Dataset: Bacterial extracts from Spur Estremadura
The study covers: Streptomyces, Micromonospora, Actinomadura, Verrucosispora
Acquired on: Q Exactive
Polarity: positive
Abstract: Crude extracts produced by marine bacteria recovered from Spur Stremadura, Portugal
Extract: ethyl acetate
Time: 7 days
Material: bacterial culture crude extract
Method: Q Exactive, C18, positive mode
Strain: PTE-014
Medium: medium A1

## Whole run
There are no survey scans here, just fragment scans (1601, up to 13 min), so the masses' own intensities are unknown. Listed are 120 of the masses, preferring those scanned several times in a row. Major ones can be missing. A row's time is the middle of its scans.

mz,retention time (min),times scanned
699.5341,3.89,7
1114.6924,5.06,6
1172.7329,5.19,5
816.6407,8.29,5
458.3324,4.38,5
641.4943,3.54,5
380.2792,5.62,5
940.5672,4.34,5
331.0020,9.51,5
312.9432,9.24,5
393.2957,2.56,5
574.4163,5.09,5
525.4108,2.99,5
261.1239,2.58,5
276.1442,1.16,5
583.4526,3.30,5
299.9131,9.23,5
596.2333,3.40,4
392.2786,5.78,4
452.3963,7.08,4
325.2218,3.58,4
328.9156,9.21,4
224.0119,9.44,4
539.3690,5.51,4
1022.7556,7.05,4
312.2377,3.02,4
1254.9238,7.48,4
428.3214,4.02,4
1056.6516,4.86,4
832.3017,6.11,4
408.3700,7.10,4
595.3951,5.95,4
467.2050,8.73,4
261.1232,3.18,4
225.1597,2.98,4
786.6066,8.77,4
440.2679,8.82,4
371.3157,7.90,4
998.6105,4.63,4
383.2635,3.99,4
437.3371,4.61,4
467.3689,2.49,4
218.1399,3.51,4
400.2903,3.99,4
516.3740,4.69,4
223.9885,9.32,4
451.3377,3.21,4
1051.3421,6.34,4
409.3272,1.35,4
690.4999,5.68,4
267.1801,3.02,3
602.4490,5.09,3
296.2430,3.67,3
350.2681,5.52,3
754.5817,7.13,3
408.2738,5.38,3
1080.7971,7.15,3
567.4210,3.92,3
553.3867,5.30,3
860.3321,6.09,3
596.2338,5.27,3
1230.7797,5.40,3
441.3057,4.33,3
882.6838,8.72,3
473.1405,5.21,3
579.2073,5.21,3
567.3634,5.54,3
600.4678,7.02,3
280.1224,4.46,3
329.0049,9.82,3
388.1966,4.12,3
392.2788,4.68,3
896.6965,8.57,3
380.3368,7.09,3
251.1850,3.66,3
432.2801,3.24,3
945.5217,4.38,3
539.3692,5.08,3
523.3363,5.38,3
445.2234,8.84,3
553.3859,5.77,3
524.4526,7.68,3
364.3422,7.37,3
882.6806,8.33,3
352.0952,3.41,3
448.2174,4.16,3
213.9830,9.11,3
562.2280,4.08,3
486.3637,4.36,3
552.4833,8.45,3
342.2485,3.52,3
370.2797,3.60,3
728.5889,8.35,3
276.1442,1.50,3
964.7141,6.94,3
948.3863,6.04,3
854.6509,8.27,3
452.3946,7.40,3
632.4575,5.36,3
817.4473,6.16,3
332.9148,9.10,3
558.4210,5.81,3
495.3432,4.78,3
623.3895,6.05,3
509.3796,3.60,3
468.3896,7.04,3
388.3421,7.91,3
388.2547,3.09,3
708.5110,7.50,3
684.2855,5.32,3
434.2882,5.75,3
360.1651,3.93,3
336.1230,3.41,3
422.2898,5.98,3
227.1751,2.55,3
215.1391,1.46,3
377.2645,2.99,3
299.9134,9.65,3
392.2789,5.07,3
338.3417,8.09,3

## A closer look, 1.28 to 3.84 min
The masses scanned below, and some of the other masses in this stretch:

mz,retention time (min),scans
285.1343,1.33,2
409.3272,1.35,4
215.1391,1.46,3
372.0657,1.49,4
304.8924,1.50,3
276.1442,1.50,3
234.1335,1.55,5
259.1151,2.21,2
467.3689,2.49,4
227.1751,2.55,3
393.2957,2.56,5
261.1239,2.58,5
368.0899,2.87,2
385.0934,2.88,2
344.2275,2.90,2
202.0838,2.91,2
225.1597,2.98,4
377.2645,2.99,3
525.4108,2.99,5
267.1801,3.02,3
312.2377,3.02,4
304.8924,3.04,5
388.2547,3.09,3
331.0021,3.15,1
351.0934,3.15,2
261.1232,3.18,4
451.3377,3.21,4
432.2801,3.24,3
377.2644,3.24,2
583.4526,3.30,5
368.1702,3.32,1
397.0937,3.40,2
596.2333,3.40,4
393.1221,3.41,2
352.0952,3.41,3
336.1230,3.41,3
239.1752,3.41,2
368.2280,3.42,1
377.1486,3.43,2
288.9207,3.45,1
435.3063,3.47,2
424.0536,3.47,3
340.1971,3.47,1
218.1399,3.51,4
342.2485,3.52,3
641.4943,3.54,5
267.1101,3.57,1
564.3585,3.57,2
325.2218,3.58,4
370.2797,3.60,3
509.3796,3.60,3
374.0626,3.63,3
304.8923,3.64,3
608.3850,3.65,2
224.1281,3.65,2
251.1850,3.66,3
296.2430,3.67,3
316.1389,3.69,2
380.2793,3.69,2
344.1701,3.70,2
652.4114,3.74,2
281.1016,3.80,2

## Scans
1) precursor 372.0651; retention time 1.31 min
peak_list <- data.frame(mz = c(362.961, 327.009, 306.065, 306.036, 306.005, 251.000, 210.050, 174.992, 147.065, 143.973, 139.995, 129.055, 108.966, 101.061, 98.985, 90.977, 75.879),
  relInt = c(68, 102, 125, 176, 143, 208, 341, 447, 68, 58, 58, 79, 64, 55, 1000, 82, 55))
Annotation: Likely inorganic or metal-containing ion. This scan alone may not settle the call. Estimated probability 0.75.

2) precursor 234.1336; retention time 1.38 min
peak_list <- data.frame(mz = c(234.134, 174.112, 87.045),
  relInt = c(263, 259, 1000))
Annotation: [M+H]+ of C10H19NO5; best candidate, uncertain: 2-[2-acetyloxyethyl(2-hydroxyethyl)amino]ethyl acetate, CC(=O)OCCN(CCO)CCOC(C)=O. Estimated probability 0.64.
Chance of each structure for C10H19NO5 [M+H]+:
- 2-[2-acetyloxyethyl(2-hydroxyethyl)amino]ethyl acetate, CC(=O)OCCN(CCO)CCOC(C)=O, p=0.64
- something else, p=0.36
Peak formulas, by exact mass:
- 234.134 C10H20NO5+ precursor
- 174.112 C8H16NO3+ loss of C2H4O2
- 87.045 C4H7O2+ loss of C6H13NO3

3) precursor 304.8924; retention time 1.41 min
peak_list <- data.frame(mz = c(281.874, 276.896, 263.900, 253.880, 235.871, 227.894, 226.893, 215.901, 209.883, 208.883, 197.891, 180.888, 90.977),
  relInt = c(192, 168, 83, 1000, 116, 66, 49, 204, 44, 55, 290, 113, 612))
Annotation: Likely inorganic or metal-containing ion. Estimated probability 0.80.

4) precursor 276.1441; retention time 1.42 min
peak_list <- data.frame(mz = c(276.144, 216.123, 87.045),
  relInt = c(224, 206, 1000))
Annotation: Likely 2-[bis(2-acetyloxyethyl)amino]ethyl acetate, CC(=O)OCCN(CCOC(C)=O)CCOC(C)=O (C12H21NO6, [M+H]+). Estimated probability 0.76. Class: Carboxylic acids and derivatives.
Chance of each structure for C12H21NO6 [M+H]+:
- 2-[bis(2-acetyloxyethyl)amino]ethyl acetate, CC(=O)OCCN(CCOC(C)=O)CCOC(C)=O, p=0.76
- something else, p=0.24
Peak formulas, by exact mass:
- 276.144 C12H22NO6+ precursor
- 216.123 C10H18NO4+ loss of C2H4O2
- 87.045 C4H7O2+ loss of C8H15NO4

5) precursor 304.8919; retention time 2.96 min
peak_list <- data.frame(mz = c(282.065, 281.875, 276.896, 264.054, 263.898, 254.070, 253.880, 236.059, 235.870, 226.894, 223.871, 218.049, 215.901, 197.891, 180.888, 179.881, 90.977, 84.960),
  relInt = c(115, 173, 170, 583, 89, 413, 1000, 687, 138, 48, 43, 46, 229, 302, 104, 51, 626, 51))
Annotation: Likely inorganic or metal-containing ion. Estimated probability 0.80.

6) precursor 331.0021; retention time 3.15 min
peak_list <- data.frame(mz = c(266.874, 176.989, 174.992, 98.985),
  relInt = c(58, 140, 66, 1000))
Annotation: Likely inorganic or metal-containing ion. Estimated probability 0.80.

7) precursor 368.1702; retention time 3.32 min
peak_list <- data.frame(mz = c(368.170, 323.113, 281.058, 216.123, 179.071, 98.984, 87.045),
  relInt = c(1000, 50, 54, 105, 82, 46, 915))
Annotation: Low-mass fragments fit 87.045 C4H7O2+. Formula candidates: C18H26NO7+, score 0.49; C16H27NNaO7+, score 0.10.

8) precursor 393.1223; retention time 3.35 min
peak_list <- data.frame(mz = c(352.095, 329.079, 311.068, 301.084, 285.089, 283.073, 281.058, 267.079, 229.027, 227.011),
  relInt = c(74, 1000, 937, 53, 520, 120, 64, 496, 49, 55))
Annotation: Probably not a sample metabolite as such: iron adduct ion, FeC18H27NO5+. Estimated probability 0.68.

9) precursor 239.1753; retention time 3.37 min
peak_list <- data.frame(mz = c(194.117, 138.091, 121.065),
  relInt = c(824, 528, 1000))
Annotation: Likely formula C13H19NO2 ([M+NH4]+, ion C13H23N2O2+). Estimated probability 0.87. Class: Phenols.
Chance of each structure for C13H19NO2 [M+NH4]+:
- CCC(C)C(=O)NCCc1ccc(O)cc1, p=0.13
- C5:0 Tyramine, CCCCC(=O)NCCc1ccc(O)cc1, p=0.08
- N-[2-(4-hydroxyphenyl)ethyl]-3-methylbutanamide, CC(C)CC(=O)NCCc1ccc(O)cc1, p=0.06
- something else, p=0.73
Peak formulas, by exact mass:
- 194.117 C11H16NO2+ loss of C2H7N
- 138.091 C8H12NO+ loss of C5H11NO
- 121.065 C8H9O+ loss of C5H14N2O

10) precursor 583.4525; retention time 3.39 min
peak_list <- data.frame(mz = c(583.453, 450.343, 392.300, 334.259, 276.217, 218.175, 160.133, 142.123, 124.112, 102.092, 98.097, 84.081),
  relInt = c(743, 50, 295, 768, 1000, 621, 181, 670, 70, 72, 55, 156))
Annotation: Low-mass fragments fit 124.112 C8H14N+, 98.097 C6H12N+, 84.081 C5H10N+.

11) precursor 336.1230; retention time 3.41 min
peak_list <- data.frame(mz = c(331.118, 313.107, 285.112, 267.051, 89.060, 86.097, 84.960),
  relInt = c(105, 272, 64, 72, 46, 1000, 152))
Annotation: Low-mass fragments fit 86.097 C5H12N+. Formula candidates: C20H18NO4+, score 0.38.

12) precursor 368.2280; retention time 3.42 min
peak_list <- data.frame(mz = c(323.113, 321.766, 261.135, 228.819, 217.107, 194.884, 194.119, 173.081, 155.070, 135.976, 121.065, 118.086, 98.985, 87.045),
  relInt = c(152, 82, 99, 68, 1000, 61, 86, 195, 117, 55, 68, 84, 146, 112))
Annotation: Ion formula probably C16H34NO8+. Another ion of the same compound would help confirm this. Some main peaks are unassigned, so the spectrum may be mixed.

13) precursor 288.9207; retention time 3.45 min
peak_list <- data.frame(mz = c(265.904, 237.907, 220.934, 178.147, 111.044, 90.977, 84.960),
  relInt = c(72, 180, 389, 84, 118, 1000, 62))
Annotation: Likely inorganic or metal-containing ion. Estimated probability 0.80.

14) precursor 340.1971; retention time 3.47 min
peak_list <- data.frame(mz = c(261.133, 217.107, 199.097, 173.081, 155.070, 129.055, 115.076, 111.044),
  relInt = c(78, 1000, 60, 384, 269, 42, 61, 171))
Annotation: Likely formula C14H26O8 ([M+NH4]+, ion C14H30NO8+). Some main peaks are unassigned, so the spectrum may be mixed.

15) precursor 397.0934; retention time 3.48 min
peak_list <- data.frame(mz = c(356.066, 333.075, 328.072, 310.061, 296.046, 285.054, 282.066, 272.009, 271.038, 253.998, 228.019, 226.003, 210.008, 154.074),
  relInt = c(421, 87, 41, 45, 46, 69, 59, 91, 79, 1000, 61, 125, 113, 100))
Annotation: Probably not a sample metabolite as such: iron adduct ion, FeC17H25O7+. Estimated probability 0.53.

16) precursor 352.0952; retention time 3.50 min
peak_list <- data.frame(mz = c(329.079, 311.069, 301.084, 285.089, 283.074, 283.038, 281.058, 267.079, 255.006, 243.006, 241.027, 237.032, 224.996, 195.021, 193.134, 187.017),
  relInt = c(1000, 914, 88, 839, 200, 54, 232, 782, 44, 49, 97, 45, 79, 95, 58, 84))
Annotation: Probably not a sample metabolite as such: iron adduct ion, FeC14H22N3O4+. Estimated probability 0.89.

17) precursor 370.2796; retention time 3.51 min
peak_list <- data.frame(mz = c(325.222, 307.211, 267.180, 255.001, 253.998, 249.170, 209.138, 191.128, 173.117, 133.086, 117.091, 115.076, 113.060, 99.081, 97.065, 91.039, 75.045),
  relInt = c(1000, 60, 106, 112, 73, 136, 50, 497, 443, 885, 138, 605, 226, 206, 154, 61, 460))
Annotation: Likely formula C17H36O7 ([M+NH4]+, ion C17H40NO7+). Estimated probability 0.78.
Peak formulas, by exact mass:
- 325.222 C15H33O7+ loss of C2H7N
- 307.211 C15H31O6+
- 267.180 C12H27O6+ loss of C5H13NO
- 209.138 C9H21O5+ loss of C8H19NO2
- 191.128 C9H19O4+
- 173.117 C9H17O3+
- 133.086 C6H13O3+
- 117.091 C6H13O2+
- 115.076 C6H11O2+
- 113.060 C6H9O2+
- 99.081 C6H11O+
- 97.065 C6H9O+
- 91.039 C3H7O3+
- 75.045 C3H7O2+

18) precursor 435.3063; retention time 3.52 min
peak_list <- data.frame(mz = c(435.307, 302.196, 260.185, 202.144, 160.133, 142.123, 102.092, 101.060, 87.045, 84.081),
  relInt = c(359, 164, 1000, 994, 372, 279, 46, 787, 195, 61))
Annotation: Low-mass fragments fit 87.045 C4H7O2+, 84.081 C5H10N+. Formula candidates: C21H43N2O7+, score 0.29.

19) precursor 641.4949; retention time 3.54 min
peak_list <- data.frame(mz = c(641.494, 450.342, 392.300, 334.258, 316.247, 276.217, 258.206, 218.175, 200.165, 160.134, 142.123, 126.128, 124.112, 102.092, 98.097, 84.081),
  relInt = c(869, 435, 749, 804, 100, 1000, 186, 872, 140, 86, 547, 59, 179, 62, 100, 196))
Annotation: Ion formula probably C32H69N2O10+. Estimated probability 0.53.
Peak formulas, by exact mass:
- 641.494 C32H69N2O10+ precursor
- 450.342 C23H48NO7+ loss of C9H21NO3
- 392.300 C20H42NO6+
- 334.258 C17H36NO5+
- 316.247 C17H34NO4+
- 276.217 C14H30NO4+
- 258.206 C14H28NO3+
- 218.175 C11H24NO3+
- 200.165 C11H22NO2+
- 160.134 C8H18NO2+
- 142.123 C8H16NO+
- 126.128 C8H16N+
- 124.112 C8H14N+
- 102.092 C5H12NO+
- 98.097 C6H12N+
- 84.081 C5H10N+

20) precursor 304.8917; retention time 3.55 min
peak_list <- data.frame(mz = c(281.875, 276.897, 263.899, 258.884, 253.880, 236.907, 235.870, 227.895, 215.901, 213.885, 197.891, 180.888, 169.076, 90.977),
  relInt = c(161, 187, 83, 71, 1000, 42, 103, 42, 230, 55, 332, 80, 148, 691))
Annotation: Likely inorganic or metal-containing ion. Estimated probability 0.80.

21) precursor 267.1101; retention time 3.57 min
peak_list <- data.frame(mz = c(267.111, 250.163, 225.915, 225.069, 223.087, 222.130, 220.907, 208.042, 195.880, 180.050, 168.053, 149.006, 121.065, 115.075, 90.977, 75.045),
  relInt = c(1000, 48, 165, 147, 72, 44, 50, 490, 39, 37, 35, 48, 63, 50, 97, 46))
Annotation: Ion formula probably C14H16N2NaO2+. This scan alone may not settle the call.

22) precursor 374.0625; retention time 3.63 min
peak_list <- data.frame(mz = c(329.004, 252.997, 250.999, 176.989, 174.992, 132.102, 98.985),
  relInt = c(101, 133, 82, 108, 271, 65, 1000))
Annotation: Losses from the precursor: C2H7N to 329.004. Formula candidates: C12H18NNaO9P+, score 0.38.

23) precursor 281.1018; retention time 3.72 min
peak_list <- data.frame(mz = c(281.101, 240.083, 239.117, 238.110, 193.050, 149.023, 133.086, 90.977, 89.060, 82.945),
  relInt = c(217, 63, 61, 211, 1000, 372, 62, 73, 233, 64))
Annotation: Ion formula probably C14H17O6+. This scan alone may not settle the call. Estimated probability 0.90.
Peak formulas, by exact mass:
- 281.101 C14H17O6+ precursor
- 193.050 C10H9O4+ loss of C4H8O2
- 149.023 C8H5O3+ loss of C6H12O3
- 133.086 C6H13O3+ loss of C8H4O3
- 89.060 C4H9O2+ loss of C10H8O4

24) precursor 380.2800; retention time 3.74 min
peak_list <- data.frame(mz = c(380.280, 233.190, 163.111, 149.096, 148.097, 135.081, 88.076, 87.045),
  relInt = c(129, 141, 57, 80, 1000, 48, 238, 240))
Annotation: Ion formula probably C22H38NO4+. Estimated probability 0.90.
Peak formulas, by exact mass:
- 380.280 C22H38NO4+ precursor
- 233.190 C16H25O+ loss of C6H13NO3
- 163.111 C11H15O+
- 149.096 C10H13O+
- 148.097 C6H14NO3+
- 135.081 C9H11O+
- 88.076 C4H10NO+
- 87.045 C4H7O2+

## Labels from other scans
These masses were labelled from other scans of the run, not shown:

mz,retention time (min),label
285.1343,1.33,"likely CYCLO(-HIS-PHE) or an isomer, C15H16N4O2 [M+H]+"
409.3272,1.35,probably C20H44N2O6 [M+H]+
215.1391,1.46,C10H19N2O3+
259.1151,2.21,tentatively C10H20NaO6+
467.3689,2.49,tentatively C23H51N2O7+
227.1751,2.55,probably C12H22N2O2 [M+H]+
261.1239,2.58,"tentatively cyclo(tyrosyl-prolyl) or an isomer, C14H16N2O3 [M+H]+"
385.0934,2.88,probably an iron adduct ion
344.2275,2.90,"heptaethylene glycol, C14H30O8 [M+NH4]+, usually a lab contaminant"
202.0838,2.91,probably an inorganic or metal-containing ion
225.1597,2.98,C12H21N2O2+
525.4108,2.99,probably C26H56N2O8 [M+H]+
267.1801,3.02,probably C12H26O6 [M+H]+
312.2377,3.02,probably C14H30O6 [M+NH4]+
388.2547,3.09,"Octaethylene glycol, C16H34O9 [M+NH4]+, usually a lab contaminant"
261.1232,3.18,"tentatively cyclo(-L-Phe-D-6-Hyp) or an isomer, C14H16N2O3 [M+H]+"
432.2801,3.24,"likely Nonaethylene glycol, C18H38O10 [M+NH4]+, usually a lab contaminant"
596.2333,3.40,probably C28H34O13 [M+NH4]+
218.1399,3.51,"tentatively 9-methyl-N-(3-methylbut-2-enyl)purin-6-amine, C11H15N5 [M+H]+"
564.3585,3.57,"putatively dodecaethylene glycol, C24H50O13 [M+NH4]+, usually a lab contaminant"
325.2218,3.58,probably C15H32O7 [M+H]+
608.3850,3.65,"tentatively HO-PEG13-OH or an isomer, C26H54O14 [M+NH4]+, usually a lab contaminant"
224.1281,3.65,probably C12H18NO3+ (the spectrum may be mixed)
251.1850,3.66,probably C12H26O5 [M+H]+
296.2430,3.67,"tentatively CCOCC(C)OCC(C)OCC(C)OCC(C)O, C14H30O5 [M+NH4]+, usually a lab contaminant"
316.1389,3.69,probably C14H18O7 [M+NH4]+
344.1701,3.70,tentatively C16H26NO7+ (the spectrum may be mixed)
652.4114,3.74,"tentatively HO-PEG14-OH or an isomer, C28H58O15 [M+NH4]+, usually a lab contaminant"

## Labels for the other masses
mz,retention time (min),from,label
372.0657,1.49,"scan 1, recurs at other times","probably an inorganic or metal-containing ion (perhaps background, or a peak's tail)"
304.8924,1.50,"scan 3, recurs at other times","probably an inorganic or metal-containing ion (perhaps background, or a peak's tail)"
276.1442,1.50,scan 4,"likely 2-[bis(2-acetyloxyethyl)amino]ethyl acetate, C12H21NO6 [M+H]+, usually a lab contaminant"
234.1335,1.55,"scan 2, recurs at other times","tentatively 2-[2-acetyloxyethyl(2-hydroxyethyl)amino]ethyl acetate, C10H19NO5 [M+H]+ (perhaps background, or a peak's tail)"
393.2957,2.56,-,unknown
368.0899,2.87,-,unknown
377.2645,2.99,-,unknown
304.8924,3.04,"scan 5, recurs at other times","probably an inorganic or metal-containing ion (perhaps background, or a peak's tail)"
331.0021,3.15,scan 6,probably an inorganic or metal-containing ion
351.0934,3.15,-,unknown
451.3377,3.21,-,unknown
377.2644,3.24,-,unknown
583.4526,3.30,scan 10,unknown
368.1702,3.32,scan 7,unknown
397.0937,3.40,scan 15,probably an iron adduct ion
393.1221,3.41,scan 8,probably an iron adduct ion
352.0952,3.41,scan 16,probably an iron adduct ion
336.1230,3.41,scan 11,unknown
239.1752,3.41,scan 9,probably C13H19NO2 [M+NH4]+
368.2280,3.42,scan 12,tentatively C16H34NO8+ (the spectrum may be mixed)
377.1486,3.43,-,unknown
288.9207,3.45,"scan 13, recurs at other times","probably an inorganic or metal-containing ion (perhaps background, or a peak's tail)"
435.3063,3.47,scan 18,unknown
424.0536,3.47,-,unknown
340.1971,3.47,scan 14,probably C14H26O8 [M+NH4]+ (the spectrum may be mixed)
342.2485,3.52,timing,probably [M+NH4]+ of the molecule that gives 325.2218 (C15H32O7)
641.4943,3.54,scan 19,tentatively C32H69N2O10+
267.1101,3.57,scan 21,tentatively C14H16N2NaO2+
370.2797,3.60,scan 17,probably C17H36O7 [M+NH4]+
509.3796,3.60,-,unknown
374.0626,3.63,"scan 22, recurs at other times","unknown (perhaps background, or a peak's tail)"
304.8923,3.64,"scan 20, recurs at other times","probably an inorganic or metal-containing ion (perhaps background, or a peak's tail)"
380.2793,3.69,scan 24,tentatively C22H38NO4+
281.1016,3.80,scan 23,tentatively C14H17O6+

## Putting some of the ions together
- At 3.58 min, 2 masses probably come from one molecule, C15H32O7: 325.2218 [M+H]+ and 342.2485 [M+NH4]+.